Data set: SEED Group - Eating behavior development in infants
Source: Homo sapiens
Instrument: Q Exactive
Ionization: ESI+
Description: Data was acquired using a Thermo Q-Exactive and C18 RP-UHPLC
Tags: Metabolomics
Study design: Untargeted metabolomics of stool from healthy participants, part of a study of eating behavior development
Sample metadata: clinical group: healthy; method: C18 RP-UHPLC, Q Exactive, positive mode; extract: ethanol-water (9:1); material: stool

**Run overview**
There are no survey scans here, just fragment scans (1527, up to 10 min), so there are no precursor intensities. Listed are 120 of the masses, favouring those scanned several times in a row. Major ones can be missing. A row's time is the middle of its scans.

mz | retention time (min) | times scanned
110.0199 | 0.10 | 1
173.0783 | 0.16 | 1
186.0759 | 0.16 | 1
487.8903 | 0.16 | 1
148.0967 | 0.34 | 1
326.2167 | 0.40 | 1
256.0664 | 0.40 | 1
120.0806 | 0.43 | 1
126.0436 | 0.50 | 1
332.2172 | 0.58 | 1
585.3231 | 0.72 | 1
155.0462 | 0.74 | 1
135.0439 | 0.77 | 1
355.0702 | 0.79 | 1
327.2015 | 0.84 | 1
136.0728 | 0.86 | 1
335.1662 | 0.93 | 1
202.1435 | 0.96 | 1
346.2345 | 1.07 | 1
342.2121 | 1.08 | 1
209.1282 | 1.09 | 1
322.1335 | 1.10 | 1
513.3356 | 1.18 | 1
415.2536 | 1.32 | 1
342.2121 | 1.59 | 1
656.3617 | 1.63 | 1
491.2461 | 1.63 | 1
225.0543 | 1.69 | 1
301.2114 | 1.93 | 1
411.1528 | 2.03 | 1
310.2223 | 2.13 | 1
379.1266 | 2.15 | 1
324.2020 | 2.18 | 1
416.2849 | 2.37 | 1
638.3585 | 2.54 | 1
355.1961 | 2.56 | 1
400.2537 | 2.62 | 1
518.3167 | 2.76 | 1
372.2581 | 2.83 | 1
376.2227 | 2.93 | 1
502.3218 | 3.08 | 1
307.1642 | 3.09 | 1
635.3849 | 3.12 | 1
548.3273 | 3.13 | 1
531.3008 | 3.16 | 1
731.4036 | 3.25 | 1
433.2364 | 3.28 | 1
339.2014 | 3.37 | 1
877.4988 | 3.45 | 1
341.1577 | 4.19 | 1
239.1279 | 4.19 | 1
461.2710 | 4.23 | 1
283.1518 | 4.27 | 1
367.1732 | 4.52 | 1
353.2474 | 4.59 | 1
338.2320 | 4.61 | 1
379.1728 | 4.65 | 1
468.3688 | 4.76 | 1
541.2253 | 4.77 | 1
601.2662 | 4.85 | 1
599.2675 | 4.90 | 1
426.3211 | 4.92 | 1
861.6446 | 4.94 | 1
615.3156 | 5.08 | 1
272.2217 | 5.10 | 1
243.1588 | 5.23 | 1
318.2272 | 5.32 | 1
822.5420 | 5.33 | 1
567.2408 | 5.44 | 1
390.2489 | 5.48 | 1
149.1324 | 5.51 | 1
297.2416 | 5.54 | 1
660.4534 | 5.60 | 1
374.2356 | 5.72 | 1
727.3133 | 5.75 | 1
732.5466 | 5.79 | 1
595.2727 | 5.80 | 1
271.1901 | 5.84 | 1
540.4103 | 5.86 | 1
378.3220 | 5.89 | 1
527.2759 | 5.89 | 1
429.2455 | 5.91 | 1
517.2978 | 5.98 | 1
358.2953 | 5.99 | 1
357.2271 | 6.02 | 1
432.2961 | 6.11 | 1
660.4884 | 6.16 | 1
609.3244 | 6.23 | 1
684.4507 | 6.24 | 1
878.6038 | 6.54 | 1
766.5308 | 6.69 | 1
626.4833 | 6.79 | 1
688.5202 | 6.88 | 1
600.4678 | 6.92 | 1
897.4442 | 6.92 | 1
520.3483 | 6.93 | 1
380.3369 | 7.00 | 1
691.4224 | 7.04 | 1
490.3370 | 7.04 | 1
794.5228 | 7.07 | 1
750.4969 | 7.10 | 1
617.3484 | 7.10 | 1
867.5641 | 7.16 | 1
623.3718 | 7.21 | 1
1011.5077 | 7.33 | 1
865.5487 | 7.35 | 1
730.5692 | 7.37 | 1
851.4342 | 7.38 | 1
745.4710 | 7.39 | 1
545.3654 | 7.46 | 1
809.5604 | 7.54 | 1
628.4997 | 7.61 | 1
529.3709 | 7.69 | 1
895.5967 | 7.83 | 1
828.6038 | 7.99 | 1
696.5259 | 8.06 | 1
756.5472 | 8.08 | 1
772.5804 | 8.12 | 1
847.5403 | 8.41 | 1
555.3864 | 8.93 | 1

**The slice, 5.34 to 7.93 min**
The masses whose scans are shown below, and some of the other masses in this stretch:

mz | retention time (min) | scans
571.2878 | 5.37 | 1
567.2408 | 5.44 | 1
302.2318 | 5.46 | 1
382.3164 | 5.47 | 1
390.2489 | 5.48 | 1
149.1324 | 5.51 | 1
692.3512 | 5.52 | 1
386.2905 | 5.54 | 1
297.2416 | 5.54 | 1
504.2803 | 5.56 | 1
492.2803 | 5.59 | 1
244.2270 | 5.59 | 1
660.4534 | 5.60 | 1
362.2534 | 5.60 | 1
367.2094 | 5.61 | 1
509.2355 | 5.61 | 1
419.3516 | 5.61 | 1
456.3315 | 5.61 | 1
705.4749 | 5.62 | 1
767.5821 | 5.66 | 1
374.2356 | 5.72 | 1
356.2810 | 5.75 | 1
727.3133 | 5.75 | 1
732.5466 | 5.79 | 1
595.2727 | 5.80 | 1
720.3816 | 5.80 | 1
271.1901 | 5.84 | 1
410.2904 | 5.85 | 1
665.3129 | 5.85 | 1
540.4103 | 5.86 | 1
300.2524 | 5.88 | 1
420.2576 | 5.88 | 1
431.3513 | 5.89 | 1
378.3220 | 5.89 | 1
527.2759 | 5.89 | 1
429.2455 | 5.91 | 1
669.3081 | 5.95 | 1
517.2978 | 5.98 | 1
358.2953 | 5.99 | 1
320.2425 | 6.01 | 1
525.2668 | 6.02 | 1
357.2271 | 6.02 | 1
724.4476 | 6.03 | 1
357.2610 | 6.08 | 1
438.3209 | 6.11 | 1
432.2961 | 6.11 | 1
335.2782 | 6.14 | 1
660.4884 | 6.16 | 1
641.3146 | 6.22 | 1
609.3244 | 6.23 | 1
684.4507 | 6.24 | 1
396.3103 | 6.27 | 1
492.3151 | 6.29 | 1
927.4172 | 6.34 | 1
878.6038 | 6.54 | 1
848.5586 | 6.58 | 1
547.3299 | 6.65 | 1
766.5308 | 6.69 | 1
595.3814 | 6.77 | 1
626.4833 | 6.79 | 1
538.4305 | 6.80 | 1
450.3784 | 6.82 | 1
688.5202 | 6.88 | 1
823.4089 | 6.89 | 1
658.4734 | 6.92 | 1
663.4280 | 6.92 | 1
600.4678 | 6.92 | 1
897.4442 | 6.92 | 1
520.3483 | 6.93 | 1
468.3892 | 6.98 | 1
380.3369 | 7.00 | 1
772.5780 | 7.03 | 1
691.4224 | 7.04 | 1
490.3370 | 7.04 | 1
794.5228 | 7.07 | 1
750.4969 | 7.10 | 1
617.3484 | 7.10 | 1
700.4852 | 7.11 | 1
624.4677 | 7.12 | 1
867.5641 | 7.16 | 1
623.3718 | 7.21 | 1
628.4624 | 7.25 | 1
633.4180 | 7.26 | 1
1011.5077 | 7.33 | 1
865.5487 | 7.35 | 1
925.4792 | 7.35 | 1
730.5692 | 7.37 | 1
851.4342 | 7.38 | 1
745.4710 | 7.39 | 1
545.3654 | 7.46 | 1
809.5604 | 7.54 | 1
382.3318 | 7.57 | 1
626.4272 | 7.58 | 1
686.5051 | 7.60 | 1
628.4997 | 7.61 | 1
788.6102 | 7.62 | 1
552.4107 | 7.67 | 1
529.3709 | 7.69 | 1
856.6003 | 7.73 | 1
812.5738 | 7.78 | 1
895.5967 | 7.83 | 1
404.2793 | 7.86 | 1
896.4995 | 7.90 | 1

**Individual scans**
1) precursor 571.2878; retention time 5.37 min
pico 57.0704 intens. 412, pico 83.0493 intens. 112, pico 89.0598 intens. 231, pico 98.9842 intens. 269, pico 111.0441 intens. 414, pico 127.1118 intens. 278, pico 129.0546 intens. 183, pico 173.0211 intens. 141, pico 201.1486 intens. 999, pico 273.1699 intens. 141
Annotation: Ion formula probably C25H48O12P+.
Possible structures for C25H47O12P [M+H]+ (probability):
- CCCCCCCC(=O)OCC(COP(=O)(O)OC1C(O)CC(O)C(O)C1O)OC(=O)CCCCCCC 0.21
- CCCCCCCC(=O)OCC(COP(=O)(O)OC1CC(O)C(O)C(O)C1O)OC(=O)CCCCCCC (in silico) 0.03
- other 0.76
Assigned peaks:
- 273.1699 C14H25O5+
- 201.1486 C11H21O3+
- 173.0211 C3H10O6P+
- 129.0546 C6H9O3+
- 127.1118 C8H15O+
- 111.0441 C6H7O2+
- 98.9842 H4O4P+
- 89.0598 C4H9O2+
- 83.0493 C5H7O+
- 57.0704 C4H9+

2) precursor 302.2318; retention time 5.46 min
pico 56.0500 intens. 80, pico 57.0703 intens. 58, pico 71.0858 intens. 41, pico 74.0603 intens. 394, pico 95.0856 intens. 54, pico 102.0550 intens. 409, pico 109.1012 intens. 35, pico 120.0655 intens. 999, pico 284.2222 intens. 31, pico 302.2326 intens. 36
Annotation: Likely formula C16H31NO4 ([M+H]+, ion C16H32NO4+). Class: Carboxylic acids and derivatives.
Possible structures for C16H31NO4 [M+H]+ (probability):
- Thr-C12:0, CCCCCCCCCCCC(=O)NC(C(=O)O)C(C)O 0.21
- other 0.79
Assigned peaks:
- 302.2326 C16H32NO4+ (precursor)
- 120.0655 C4H10NO3+
- 102.0550 C4H8NO2+
- 95.0856 C7H11+
- 74.0603 C3H8NO+
- 71.0858 C5H11+
- 57.0703 C4H9+
- 56.0500 C3H6N+

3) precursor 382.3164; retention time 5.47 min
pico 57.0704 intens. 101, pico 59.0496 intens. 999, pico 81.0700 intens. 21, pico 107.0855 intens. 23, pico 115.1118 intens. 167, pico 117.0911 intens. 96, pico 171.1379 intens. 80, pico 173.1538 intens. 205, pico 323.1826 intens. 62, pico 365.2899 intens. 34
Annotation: Likely formula C19H40O6 ([M+NH4]+, ion C19H44NO6+). Class: Organooxygen compounds.
Possible structures for C19H40O6 [M+NH4]+ (probability):
- 5,8,11,14-tetramethyl-4,7,10,13,16-pentaoxaicosan-2-ol, CCCCOCC(C)OCC(C)OCC(C)OCC(C)OCC(C)O 0.21
- CCCCOC(C)COC(C)COC(C)COC(C)COC(C)CO 0.10
- CC(C)COC(C)COC(C)COC(C)COC(C)COC(C)CO 0.06
- other 0.63
Assigned peaks:
- 173.1538 C10H21O2+
- 171.1379 C10H19O2+
- 117.0911 C6H13O2+
- 115.1118 C7H15O+
- 59.0496 C3H7O+
- 57.0704 C4H9+

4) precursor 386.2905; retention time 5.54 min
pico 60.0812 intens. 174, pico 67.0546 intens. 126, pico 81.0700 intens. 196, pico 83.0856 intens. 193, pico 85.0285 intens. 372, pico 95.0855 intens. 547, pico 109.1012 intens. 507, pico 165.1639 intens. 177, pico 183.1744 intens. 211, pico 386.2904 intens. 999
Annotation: Lipid: CAR 14:1;O (C21H39NO5, [M+H]+).
Assigned peaks:
- 386.2904 C21H40NO5+ (precursor)
- 183.1744 C12H23O+
- 165.1639 C12H21+
- 109.1012 C8H13+
- 95.0855 C7H11+
- 85.0285 C4H5O2+
- 83.0856 C6H11+
- 81.0700 C6H9+
- 67.0546 C5H7+
- 60.0812 C3H10N+

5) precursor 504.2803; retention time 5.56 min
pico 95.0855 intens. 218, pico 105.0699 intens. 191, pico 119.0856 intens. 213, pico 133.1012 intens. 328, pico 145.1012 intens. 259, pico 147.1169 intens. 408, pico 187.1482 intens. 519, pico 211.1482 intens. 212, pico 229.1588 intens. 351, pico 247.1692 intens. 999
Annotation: Likely formula C24H38O10 ([M+NH4]+, ion C24H42NO10+).
Assigned peaks:
- 247.1692 C16H23O2+
- 229.1588 C16H21O+
- 211.1482 C16H19+
- 187.1482 C14H19+
- 147.1169 C11H15+
- 145.1012 C11H13+
- 119.0856 C9H11+
- 105.0699 C8H9+
- 95.0855 C7H11+

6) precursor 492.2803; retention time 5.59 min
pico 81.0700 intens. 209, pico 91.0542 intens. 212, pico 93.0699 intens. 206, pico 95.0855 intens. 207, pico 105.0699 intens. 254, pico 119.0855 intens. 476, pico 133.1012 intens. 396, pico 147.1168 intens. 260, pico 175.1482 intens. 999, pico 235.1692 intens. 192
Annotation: Likely formula C23H38O10 ([M+NH4]+, ion C23H42NO10+). Class: Carboxylic acids and derivatives.
Assigned peaks:
- 235.1692 C15H23O2+
- 175.1482 C13H19+
- 147.1168 C11H15+
- 119.0855 C9H11+
- 105.0699 C8H9+
- 95.0855 C7H11+
- 93.0699 C7H9+
- 91.0542 C7H7+
- 81.0700 C6H9+

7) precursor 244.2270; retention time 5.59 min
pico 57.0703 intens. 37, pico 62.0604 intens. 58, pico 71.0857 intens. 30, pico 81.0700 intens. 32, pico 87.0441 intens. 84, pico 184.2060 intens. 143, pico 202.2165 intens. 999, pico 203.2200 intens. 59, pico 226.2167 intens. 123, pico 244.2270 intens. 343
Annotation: Likely formula C14H29NO2 ([M+H]+, ion C14H30NO2+). Class: Carboxylic acids and derivatives.
Possible structures for C14H29NO2 [M+H]+ (probability):
- CCCCCCCCCCN(CCO)C(C)=O (in silico) 0.21
- other 0.79
Assigned peaks:
- 244.2270 C14H30NO2+ (precursor)
- 226.2167 C14H28NO+
- 202.2165 C12H28NO+
- 184.2060 C12H26N+
- 87.0441 C4H7O2+
- 62.0604 C2H8NO+

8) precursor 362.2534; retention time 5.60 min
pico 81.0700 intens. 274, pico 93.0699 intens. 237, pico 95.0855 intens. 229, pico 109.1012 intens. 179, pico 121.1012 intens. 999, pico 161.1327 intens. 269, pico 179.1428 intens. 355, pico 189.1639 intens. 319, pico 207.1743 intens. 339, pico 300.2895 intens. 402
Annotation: Likely formula C18H32O6 ([M+NH4]+, ion C18H36NO6+).
Assigned peaks:
- 189.1639 C14H21+
- 179.1428 C12H19O+
- 161.1327 C12H17+
- 121.1012 C9H13+
- 109.1012 C8H13+
- 95.0855 C7H11+
- 93.0699 C7H9+
- 81.0700 C6H9+

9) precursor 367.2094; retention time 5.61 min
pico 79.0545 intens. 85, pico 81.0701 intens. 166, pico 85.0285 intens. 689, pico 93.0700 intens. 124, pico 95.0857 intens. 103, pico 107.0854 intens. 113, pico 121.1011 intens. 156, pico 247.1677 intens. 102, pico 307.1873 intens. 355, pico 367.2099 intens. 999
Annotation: Appears at about the same time as scan 8, and together they fit one molecule, C18H32O6, as [M+NH4]+ there and [M+Na]+ here. That would make the ion C18H32NaO6+.
Assigned peaks:
- 367.2099 C18H32NaO6+ (precursor)
- 307.1873 C16H28NaO4+
- 247.1677 C14H24NaO2+
- 121.1011 C9H13+
- 107.0854 C8H11+
- 95.0857 C7H11+
- 93.0700 C7H9+
- 85.0285 C4H5O2+
- 81.0701 C6H9+
- 79.0545 C6H7+

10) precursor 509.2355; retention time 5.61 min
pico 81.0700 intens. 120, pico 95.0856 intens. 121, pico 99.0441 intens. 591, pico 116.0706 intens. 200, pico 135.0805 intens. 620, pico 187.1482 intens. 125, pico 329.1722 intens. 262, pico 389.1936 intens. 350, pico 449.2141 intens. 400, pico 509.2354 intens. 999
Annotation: Comes out with scan 5, and the two masses fit one molecule, C24H38O10, as [M+NH4]+ there and [M+Na]+ here. That would make the ion C24H38NaO10+.
Assigned peaks:
- 509.2354 C24H38NaO10+ (precursor)
- 449.2141 C22H34NaO8+
- 389.1936 C20H30NaO6+
- 329.1722 C18H26NaO4+
- 187.1482 C14H19+
- 135.0805 C9H11O+
- 99.0441 C5H7O2+
- 95.0856 C7H11+
- 81.0700 C6H9+

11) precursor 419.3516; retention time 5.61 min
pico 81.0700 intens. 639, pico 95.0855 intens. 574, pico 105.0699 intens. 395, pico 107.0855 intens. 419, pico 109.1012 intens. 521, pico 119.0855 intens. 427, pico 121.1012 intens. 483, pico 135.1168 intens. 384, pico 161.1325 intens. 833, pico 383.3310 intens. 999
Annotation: Level 3: related to the [M+H]+ ion of Panaxadiol, CC1(C)CCCC(C)(C2CCC3(C)C2C(O)CC2C4(C)CCC(O)C(C)(C)C4CCC23C)O1, with -C3H6 (-42.0470 Da). Likely C27H46O3, observed as [M+H]+. Treat the relationship as a lead only.
Assigned peaks:
- 383.3310 C27H43O+
- 161.1325 C12H17+
- 135.1168 C10H15+
- 121.1012 C9H13+
- 119.0855 C9H11+
- 109.1012 C8H13+
- 107.0855 C8H11+
- 105.0699 C8H9+
- 95.0855 C7H11+
- 81.0700 C6H9+

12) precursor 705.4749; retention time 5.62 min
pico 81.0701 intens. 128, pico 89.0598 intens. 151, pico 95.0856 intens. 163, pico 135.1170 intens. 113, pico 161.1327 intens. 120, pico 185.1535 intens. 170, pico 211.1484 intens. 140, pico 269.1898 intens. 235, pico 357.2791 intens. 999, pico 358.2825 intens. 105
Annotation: By mass alone: 161.1327 C12H17+, 135.1170 C10H15+, 95.0856 C7H11+, 89.0598 C4H9O2+, 81.0701 C6H9+. Often a marker: 89.0598 (polyethylene glycol unit); isomers are possible. Formula candidates: C44H65O7+, score 0.10. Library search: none.

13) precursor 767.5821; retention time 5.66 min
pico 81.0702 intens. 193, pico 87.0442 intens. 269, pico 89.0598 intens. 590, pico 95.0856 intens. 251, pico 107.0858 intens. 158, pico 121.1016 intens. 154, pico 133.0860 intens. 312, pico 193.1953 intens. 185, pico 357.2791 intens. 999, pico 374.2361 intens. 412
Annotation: Composition C48H79O7+; not identified further. This ion alone may not settle the call.
Assigned peaks:
- 357.2791 C24H37O2+
- 193.1953 C14H25+
- 121.1016 C9H13+
- 107.0858 C8H11+
- 95.0856 C7H11+
- 87.0442 C4H7O2+
- 81.0702 C6H9+

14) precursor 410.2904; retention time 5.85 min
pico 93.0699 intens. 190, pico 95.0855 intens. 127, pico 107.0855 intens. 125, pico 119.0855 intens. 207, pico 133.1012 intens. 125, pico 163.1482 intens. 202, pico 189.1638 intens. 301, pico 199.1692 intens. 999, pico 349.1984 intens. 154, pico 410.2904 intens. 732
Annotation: Likely formula C23H39NO5 ([M+H]+, ion C23H40NO5+).
Assigned peaks:
- 410.2904 C23H40NO5+ (precursor)
- 199.1692 C12H23O2+
- 189.1638 C14H21+
- 163.1482 C12H19+
- 119.0855 C9H11+
- 107.0855 C8H11+
- 95.0855 C7H11+
- 93.0699 C7H9+

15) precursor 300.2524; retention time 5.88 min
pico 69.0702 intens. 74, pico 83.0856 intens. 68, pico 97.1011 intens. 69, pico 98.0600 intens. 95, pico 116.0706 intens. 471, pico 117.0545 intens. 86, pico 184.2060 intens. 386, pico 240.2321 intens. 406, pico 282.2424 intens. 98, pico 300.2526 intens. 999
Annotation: Ion formula probably C17H34NO3+.
Assigned peaks:
- 300.2526 C17H34NO3+ (precursor)
- 282.2424 C17H32NO2+
- 240.2321 C15H30NO+
- 184.2060 C12H26N+
- 117.0545 C5H9O3+
- 116.0706 C5H10NO2+
- 98.0600 C5H8NO+
- 97.1011 C7H13+
- 83.0856 C6H11+
- 69.0702 C5H9+

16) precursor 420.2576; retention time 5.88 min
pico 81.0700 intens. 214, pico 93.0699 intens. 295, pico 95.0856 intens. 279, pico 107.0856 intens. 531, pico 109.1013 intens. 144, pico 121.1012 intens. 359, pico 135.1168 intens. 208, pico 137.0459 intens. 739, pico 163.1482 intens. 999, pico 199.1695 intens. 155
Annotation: Likely formula C20H34O8 ([M+NH4]+, ion C20H38NO8+).
Assigned peaks:
- 199.1695 C12H23O2+
- 163.1482 C12H19+
- 135.1168 C10H15+
- 121.1012 C9H13+
- 109.1013 C8H13+
- 107.0856 C8H11+
- 95.0856 C7H11+
- 93.0699 C7H9+
- 81.0700 C6H9+

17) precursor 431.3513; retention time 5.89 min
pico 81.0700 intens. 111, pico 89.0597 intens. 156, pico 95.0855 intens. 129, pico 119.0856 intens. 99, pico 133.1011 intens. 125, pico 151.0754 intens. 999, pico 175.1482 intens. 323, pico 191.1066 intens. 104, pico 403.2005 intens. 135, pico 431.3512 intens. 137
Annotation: Ion formula probably C28H47O3+.
Assigned peaks:
- 431.3512 C28H47O3+ (precursor)
- 191.1066 C12H15O2+
- 175.1482 C13H19+
- 151.0754 C9H11O2+
- 119.0856 C9H11+
- 95.0855 C7H11+
- 81.0700 C6H9+

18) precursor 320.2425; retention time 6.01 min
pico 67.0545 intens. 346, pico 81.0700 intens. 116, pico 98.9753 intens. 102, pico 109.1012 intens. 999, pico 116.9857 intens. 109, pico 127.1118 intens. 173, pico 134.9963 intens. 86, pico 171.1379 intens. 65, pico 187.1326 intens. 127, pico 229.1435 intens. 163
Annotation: Likely formula C16H30O5 ([M+NH4]+, ion C16H34NO5+).
Assigned peaks:
- 187.1326 C10H19O3+
- 171.1379 C10H19O2+
- 127.1118 C8H15O+
- 109.1012 C8H13+
- 81.0700 C6H9+
- 67.0545 C5H7+

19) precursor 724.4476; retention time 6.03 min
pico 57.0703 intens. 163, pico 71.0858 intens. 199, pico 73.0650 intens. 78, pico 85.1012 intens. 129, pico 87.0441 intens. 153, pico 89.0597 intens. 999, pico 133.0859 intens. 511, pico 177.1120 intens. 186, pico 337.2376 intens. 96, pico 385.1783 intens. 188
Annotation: Tentatively CCCCCCCCCCCCOCCOCCOCCOCCOCCOCCOCCOCCOCCOCCOS(=O)(=O)O or a related isomer (C32H66O14S, [M+NH4]+). Class: Organic sulfuric acids and derivatives.
Assigned peaks:
- 337.2376 C20H33O4+
- 177.1120 C8H17O4+
- 89.0597 C4H9O2+
- 87.0441 C4H7O2+
- 85.1012 C6H13+
- 73.0650 C4H9O+
- 71.0858 C5H11+
- 57.0703 C4H9+

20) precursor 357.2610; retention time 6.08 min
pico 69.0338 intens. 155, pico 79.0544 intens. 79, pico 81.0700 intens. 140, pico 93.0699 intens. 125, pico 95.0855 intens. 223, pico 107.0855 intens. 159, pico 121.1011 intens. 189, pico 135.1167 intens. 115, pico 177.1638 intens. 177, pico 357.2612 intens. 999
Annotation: Tentatively 2-[2-[2-(2-decoxyethoxy)ethoxy]ethoxy]ethanol, CCCCCCCCCCOCCOCCOCCOCCO or a related isomer (C18H38O5, [M+Na]+). Class: Organooxygen compounds. This ion alone may not settle the call.
Assigned peaks:
- 357.2612 C18H38NaO5+ (precursor)
- 177.1638 C13H21+
- 135.1167 C10H15+
- 121.1011 C9H13+
- 107.0855 C8H11+
- 95.0855 C7H11+
- 93.0699 C7H9+
- 81.0700 C6H9+
- 79.0544 C6H7+
- 69.0338 C4H5O+

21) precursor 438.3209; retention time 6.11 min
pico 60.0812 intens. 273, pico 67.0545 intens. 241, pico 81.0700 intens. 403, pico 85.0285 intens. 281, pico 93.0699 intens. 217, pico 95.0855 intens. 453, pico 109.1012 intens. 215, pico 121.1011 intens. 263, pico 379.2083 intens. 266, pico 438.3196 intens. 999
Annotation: Level 3: CAR 18:3;O | C25H43NO5 | [M+H]+. The places of the oxygens and of any double bond are not determined.
Assigned peaks:
- 438.3196 C25H44NO5+ (precursor)
- 121.1011 C9H13+
- 109.1012 C8H13+
- 95.0855 C7H11+
- 93.0699 C7H9+
- 85.0285 C4H5O2+
- 81.0700 C6H9+
- 67.0545 C5H7+
- 60.0812 C3H10N+

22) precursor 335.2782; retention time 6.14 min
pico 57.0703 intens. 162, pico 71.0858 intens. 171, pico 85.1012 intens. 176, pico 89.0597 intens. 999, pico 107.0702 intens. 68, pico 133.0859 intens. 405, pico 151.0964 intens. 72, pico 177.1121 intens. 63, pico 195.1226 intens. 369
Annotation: Elutes with scan 20, and together they fit one molecule, C18H38O5, as [M+Na]+ there and [M+H]+ here. So this ion is probably C18H39O5+.
Assigned peaks:
- 195.1226 C8H19O5+
- 151.0964 C6H15O4+
- 107.0702 C4H11O3+
- 85.1012 C6H13+
- 71.0858 C5H11+
- 57.0703 C4H9+

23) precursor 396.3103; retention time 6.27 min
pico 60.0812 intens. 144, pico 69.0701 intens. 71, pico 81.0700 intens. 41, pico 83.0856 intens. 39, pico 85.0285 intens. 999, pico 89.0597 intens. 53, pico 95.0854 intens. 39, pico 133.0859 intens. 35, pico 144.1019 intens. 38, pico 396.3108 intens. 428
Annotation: Composition C23H42NO4+; not identified further. Class: Fatty Acyls.
Assigned peaks:
- 396.3108 C23H42NO4+ (precursor)
- 85.0285 C4H5O2+
- 81.0700 C6H9+
- 69.0701 C5H9+
- 60.0812 C3H10N+

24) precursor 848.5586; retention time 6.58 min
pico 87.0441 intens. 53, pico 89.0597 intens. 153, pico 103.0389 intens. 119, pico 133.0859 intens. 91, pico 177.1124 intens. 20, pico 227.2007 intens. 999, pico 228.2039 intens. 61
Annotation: Likely formula C40H78O17 ([M+NH4]+, ion C40H82NO17+). Class: Carboxylic acids and derivatives.
Possible structures for C40H78O17 [M+NH4]+ (probability):
- CCCCCCCCCCCC(=O)OCCOCCOCCOCCOCCOCCOCCOCCOCCOCCOCCOCCOCCOCC(=O)O (in silico) 0.19
- other 0.81
Assigned peaks:
- 227.2007 C14H27O2+
- 103.0389 C4H7O3+
- 89.0597 C4H9O2+
- 87.0441 C4H7O2+

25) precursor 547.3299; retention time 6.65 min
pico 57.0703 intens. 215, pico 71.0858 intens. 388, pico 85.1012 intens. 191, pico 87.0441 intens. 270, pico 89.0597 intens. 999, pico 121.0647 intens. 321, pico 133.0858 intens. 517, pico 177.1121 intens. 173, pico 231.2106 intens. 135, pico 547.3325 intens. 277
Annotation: By mass alone: 121.0647 C8H9O+, 89.0597 C4H9O2+, 87.0441 C4H7O2+, 85.1012 C6H13+, 71.0858 C5H11+, 57.0703 C4H9+. Often a marker: 89.0597 (polyethylene glycol unit); isomers are possible. Formula candidates: C28H51O8S+, score 0.27. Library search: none.

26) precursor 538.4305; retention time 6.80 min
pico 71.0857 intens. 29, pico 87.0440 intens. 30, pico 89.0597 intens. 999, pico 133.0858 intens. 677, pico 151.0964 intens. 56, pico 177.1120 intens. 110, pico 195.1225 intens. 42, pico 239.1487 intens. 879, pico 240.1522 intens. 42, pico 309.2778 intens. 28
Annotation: Likely formula C28H56O8 ([M+NH4]+, ion C28H60NO8+).
Assigned peaks:
- 239.1487 C10H23O6+
- 195.1225 C8H19O5+
- 151.0964 C6H15O4+

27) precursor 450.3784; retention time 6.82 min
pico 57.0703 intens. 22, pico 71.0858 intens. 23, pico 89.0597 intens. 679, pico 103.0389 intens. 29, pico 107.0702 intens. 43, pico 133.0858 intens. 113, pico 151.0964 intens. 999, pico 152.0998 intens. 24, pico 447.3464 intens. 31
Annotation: Likely formula C24H48O6 ([M+NH4]+, ion C24H52NO6+).
Possible structures for C24H48O6 [M+NH4]+ (probability):
- CCCCCCC(O)CCCCCCCCCCC(=O)OCCOCCOCCO (in silico) 0.14
- other 0.86
Assigned peaks:
- 151.0964 C6H15O4+
- 107.0702 C4H11O3+

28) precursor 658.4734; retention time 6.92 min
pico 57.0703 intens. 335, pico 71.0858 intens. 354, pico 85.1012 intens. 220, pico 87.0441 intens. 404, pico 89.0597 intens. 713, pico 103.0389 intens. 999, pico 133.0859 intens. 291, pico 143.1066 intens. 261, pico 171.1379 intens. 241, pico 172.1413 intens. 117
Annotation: Tentatively CCCCCCCCCCCCOCCOCCOCCOCCOCCOCCOCCOCCOCCOCC(=O)O or a related isomer (C32H64O12, [M+NH4]+). Class: Carboxylic acids and derivatives.
Assigned peaks:
- 171.1379 C10H19O2+
- 143.1066 C8H15O2+
- 103.0389 C4H7O3+
- 89.0597 C4H9O2+
- 87.0441 C4H7O2+
- 85.1012 C6H13+
- 71.0858 C5H11+
- 57.0703 C4H9+

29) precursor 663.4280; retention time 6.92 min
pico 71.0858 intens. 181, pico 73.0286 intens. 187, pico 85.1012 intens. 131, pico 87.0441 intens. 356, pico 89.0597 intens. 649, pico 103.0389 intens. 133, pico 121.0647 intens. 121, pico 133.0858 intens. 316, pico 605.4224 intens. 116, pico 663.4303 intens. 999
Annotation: Elutes with scan 28, and the two masses fit one molecule, C32H64O12, as [M+NH4]+ there and [M+Na]+ here. The ion is then C32H64NaO12+.
Assigned peaks:
- 663.4303 C32H64NaO12+ (precursor)
- 605.4224 C30H62NaO10+
- 121.0647 C8H9O+
- 103.0389 C4H7O3+
- 89.0597 C4H9O2+
- 87.0441 C4H7O2+
- 85.1012 C6H13+
- 73.0286 C3H5O2+
- 71.0858 C5H11+

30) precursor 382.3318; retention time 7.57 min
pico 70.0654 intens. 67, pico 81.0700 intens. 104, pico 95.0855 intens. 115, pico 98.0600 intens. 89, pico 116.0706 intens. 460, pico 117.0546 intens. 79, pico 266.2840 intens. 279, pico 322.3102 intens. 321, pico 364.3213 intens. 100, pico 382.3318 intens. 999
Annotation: Composition C23H44NO3+; not identified further.
Assigned peaks:
- 382.3318 C23H44NO3+ (precursor)
- 364.3213 C23H42NO2+
- 322.3102 C21H40NO+
- 266.2840 C18H36N+
- 117.0546 C5H9O3+
- 116.0706 C5H10NO2+
- 98.0600 C5H8NO+
- 95.0855 C7H11+
- 81.0700 C6H9+
- 70.0654 C4H8N+

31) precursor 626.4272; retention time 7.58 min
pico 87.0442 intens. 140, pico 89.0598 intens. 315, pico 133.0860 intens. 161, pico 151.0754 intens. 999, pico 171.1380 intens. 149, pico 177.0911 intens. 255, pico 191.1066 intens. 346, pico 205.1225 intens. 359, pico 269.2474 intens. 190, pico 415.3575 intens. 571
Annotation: Likely formula C34H56O9 ([M+NH4]+, ion C34H60NO9+). Class: Prenol lipids.
Assigned peaks:
- 415.3575 C28H47O2+
- 269.2474 C17H33O2+
- 205.1225 C13H17O2+
- 191.1066 C12H15O2+
- 177.0911 C11H13O2+
- 171.1380 C10H19O2+
- 151.0754 C9H11O2+
- 87.0442 C4H7O2+

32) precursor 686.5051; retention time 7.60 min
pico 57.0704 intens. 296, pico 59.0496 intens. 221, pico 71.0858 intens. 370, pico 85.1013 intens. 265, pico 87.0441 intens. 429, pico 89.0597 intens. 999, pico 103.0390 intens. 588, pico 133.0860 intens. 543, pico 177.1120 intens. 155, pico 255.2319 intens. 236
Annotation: Tentatively CCCCCCCCCCCCCCOCCOCCOCCOCCOCCOCCOCCOCCOCCOCC(=O)O or a related isomer (C34H68O12, [M+NH4]+). Class: Carboxylic acids and derivatives.
Assigned peaks:
- 255.2319 C16H31O2+
- 177.1120 C8H17O4+
- 103.0390 C4H7O3+
- 89.0597 C4H9O2+
- 87.0441 C4H7O2+
- 85.1013 C6H13+
- 71.0858 C5H11+
- 59.0496 C3H7O+
- 57.0704 C4H9+

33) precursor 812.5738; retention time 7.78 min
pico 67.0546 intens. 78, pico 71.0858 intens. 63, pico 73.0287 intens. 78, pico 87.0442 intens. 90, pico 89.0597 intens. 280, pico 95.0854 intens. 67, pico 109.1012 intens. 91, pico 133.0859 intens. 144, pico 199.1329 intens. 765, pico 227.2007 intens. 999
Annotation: Likely formula C41H78O14 ([M+NH4]+, ion C41H82NO14+).
Assigned peaks:
- 227.2007 C14H27O2+
- 199.1329 C11H19O3+
- 109.1012 C8H13+
- 95.0854 C7H11+
- 89.0597 C4H9O2+
- 87.0442 C4H7O2+
- 73.0287 C3H5O2+
- 71.0858 C5H11+
- 67.0546 C5H7+

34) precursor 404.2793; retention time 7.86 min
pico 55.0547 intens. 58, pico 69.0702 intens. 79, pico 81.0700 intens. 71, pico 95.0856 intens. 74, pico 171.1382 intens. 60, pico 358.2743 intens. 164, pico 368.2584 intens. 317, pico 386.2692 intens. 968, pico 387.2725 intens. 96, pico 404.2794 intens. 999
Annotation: Likely formula C24H37NO4 ([M+H]+, ion C24H38NO4+).
Assigned peaks:
- 404.2794 C24H38NO4+ (precursor)
- 386.2692 C24H36NO3+
- 368.2584 C24H34NO2+
- 358.2743 C23H36NO2+
- 171.1382 C10H19O2+
- 95.0856 C7H11+
- 81.0700 C6H9+
- 69.0702 C5H9+
- 55.0547 C4H7+

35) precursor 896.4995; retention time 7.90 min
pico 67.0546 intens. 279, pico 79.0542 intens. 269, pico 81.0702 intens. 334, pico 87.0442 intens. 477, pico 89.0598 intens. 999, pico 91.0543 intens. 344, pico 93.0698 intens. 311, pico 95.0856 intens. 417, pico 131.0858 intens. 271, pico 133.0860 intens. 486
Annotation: Ion formula probably C46H74NO16+.
Assigned peaks:
- 131.0858 C10H11+
- 95.0856 C7H11+
- 93.0698 C7H9+
- 91.0543 C7H7+
- 89.0598 C4H9O2+
- 87.0442 C4H7O2+
- 81.0702 C6H9+
- 79.0542 C6H7+
- 67.0546 C5H7+

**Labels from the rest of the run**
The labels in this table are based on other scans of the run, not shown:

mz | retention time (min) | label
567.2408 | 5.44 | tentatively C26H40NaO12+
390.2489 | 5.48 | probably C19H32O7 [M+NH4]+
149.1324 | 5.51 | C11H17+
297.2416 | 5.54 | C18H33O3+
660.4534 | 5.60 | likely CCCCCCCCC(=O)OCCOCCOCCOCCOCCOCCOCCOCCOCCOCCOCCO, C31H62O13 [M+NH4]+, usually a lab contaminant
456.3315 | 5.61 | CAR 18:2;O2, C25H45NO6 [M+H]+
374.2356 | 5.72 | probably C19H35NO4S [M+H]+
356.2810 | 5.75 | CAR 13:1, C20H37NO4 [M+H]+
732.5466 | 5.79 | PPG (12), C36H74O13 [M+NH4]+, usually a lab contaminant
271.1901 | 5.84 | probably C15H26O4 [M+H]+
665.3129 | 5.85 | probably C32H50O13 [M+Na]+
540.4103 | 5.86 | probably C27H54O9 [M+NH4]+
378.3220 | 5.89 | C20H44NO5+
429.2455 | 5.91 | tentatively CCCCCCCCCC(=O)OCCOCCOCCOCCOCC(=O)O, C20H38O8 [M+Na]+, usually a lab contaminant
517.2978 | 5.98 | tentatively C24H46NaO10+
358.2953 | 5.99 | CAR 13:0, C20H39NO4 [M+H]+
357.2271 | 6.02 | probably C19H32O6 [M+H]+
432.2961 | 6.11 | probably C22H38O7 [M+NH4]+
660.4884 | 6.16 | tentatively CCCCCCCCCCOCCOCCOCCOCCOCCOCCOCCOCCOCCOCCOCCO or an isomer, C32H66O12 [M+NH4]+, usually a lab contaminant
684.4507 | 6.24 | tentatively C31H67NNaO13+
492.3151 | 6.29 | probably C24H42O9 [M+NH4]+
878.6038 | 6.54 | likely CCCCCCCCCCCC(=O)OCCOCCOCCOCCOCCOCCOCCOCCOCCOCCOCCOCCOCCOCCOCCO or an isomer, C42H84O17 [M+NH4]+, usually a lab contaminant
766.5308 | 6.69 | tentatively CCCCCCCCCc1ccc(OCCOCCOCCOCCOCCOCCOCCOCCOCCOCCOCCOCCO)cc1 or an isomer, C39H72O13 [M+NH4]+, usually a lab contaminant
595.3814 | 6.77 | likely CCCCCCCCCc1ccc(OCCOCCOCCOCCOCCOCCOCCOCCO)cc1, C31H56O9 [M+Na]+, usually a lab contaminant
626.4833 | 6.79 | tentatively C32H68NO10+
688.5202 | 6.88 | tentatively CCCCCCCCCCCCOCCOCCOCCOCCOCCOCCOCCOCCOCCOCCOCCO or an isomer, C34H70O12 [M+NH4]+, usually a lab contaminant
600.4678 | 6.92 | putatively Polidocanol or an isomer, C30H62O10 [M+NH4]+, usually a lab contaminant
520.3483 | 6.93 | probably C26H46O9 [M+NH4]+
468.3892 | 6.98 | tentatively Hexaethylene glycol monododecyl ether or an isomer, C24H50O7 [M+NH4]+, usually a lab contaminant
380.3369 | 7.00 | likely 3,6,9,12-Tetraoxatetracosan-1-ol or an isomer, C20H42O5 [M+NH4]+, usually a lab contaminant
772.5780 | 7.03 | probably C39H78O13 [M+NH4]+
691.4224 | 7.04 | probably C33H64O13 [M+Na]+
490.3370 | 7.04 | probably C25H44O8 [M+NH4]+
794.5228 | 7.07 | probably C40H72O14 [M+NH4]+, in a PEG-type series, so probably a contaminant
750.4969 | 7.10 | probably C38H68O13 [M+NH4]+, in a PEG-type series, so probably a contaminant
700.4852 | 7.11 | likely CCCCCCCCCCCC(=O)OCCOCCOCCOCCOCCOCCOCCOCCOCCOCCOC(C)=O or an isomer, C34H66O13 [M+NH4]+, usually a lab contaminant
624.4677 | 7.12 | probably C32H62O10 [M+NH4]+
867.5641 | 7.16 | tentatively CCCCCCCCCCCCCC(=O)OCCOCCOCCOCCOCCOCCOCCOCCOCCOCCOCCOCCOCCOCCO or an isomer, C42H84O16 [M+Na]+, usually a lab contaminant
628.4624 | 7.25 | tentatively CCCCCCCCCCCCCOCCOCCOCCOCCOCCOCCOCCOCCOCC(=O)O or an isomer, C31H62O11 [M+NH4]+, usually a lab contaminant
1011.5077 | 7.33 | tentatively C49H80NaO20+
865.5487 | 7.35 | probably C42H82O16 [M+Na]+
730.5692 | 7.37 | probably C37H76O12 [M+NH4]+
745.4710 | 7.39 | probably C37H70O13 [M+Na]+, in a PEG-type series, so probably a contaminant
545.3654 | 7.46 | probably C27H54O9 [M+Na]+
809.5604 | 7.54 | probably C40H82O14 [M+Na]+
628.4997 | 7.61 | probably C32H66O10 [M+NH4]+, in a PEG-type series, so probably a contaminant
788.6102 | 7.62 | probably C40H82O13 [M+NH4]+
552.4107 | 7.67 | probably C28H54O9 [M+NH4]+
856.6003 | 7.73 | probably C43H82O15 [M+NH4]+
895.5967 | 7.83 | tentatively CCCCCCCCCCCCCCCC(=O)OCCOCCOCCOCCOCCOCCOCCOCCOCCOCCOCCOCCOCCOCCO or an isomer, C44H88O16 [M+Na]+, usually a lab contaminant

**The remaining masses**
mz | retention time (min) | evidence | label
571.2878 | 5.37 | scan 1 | tentatively C25H48O12P+
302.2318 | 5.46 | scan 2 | probably C16H31NO4 [M+H]+
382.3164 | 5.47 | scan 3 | probably C19H40O6 [M+NH4]+
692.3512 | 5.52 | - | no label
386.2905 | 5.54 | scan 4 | CAR 14:1;O, C21H39NO5 [M+H]+
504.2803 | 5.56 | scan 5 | probably C24H38O10 [M+NH4]+
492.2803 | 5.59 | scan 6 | probably C23H38O10 [M+NH4]+
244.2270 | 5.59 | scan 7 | probably C14H29NO2 [M+H]+
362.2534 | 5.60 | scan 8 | probably C18H32O6 [M+NH4]+
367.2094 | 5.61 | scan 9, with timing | probably [M+Na]+ of the molecule that gives 362.2534 (C18H32O6)
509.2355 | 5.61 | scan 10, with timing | probably [M+Na]+ of the molecule that gives 504.2803 (C24H38O10)
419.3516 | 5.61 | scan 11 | probably C27H46O3 [M+H]+
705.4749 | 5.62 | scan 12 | no label
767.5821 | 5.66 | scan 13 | probably C48H79O7+
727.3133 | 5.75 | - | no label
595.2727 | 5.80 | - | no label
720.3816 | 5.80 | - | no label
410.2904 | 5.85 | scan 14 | probably C23H39NO5 [M+H]+
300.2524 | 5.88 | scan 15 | tentatively C17H34NO3+
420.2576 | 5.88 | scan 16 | probably C20H34O8 [M+NH4]+
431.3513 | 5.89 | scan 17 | tentatively C28H47O3+
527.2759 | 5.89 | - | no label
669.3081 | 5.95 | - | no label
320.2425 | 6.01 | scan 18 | probably C16H30O5 [M+NH4]+
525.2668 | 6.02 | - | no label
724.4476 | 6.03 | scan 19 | tentatively CCCCCCCCCCCCOCCOCCOCCOCCOCCOCCOCCOCCOCCOCCOS(=O)(=O)O or an isomer, C32H66O14S [M+NH4]+, usually a lab contaminant
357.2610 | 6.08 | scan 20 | tentatively 2-[2-[2-(2-decoxyethoxy)ethoxy]ethoxy]ethanol or an isomer, C18H38O5 [M+Na]+, usually a lab contaminant
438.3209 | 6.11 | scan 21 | CAR 18:3;O, C25H43NO5 [M+H]+
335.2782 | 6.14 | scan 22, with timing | probably [M+H]+ of the molecule that gives 357.2610 (C18H38O5), usually a lab contaminant
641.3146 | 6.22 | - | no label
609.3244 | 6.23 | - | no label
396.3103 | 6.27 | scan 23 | C23H42NO4+
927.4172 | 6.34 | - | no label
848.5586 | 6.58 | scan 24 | probably C40H78O17 [M+NH4]+
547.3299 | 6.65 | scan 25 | no label
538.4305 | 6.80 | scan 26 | probably C28H56O8 [M+NH4]+
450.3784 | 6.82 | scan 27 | probably C24H48O6 [M+NH4]+
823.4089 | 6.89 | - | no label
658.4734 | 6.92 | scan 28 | tentatively CCCCCCCCCCCCOCCOCCOCCOCCOCCOCCOCCOCCOCCOCC(=O)O or an isomer, C32H64O12 [M+NH4]+, usually a lab contaminant
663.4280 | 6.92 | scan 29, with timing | probably [M+Na]+ of the molecule that gives 658.4734 (C32H64O12), usually a lab contaminant
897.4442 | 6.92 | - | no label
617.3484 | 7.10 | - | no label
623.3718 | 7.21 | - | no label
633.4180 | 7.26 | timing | probably [M+Na]+ of the molecule that gives 628.4624 (C31H62O11), usually a lab contaminant
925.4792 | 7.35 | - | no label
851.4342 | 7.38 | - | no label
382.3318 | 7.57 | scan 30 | C23H44NO3+
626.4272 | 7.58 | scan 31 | probably C34H56O9 [M+NH4]+
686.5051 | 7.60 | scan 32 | tentatively CCCCCCCCCCCCCCOCCOCCOCCOCCOCCOCCOCCOCCOCCOCC(=O)O or an isomer, C34H68O12 [M+NH4]+, usually a lab contaminant
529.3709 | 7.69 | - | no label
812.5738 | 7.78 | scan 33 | probably C41H78O14 [M+NH4]+
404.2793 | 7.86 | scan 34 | probably C24H37NO4 [M+H]+
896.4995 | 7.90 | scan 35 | tentatively C46H74NO16+

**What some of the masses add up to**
- At 5.56 min, 2 masses probably come from one molecule, C24H38O10: 504.2803 [M+NH4]+ and 509.2355 [M+Na]+.
- At 5.60 min, 2 masses probably come from one molecule, C18H32O6: 362.2534 [M+NH4]+ and 367.2094 [M+Na]+.
- At 6.08 min, 2 masses probably come from one molecule, tentatively 2-[2-[2-(2-decoxyethoxy)ethoxy]ethoxy]ethanol or an isomer (C18H38O5), usually a lab contaminant: 357.2610 [M+Na]+ and 335.2782 [M+H]+.
- At 6.92 min, 2 masses probably come from one molecule, tentatively CCCCCCCCCCCCOCCOCCOCCOCCOCCOCCOCCOCCOCCOCC(=O)O or an isomer (C32H64O12), usually a lab contaminant: 658.4734 [M+NH4]+ and 663.4280 [M+Na]+.
- At 7.25 min, 2 masses probably come from one molecule, tentatively CCCCCCCCCCCCCOCCOCCOCCOCCOCCOCCOCCOCCOCC(=O)O or an isomer (C31H62O11), usually a lab contaminant: 628.4624 [M+NH4]+ and 633.4180 [M+Na]+.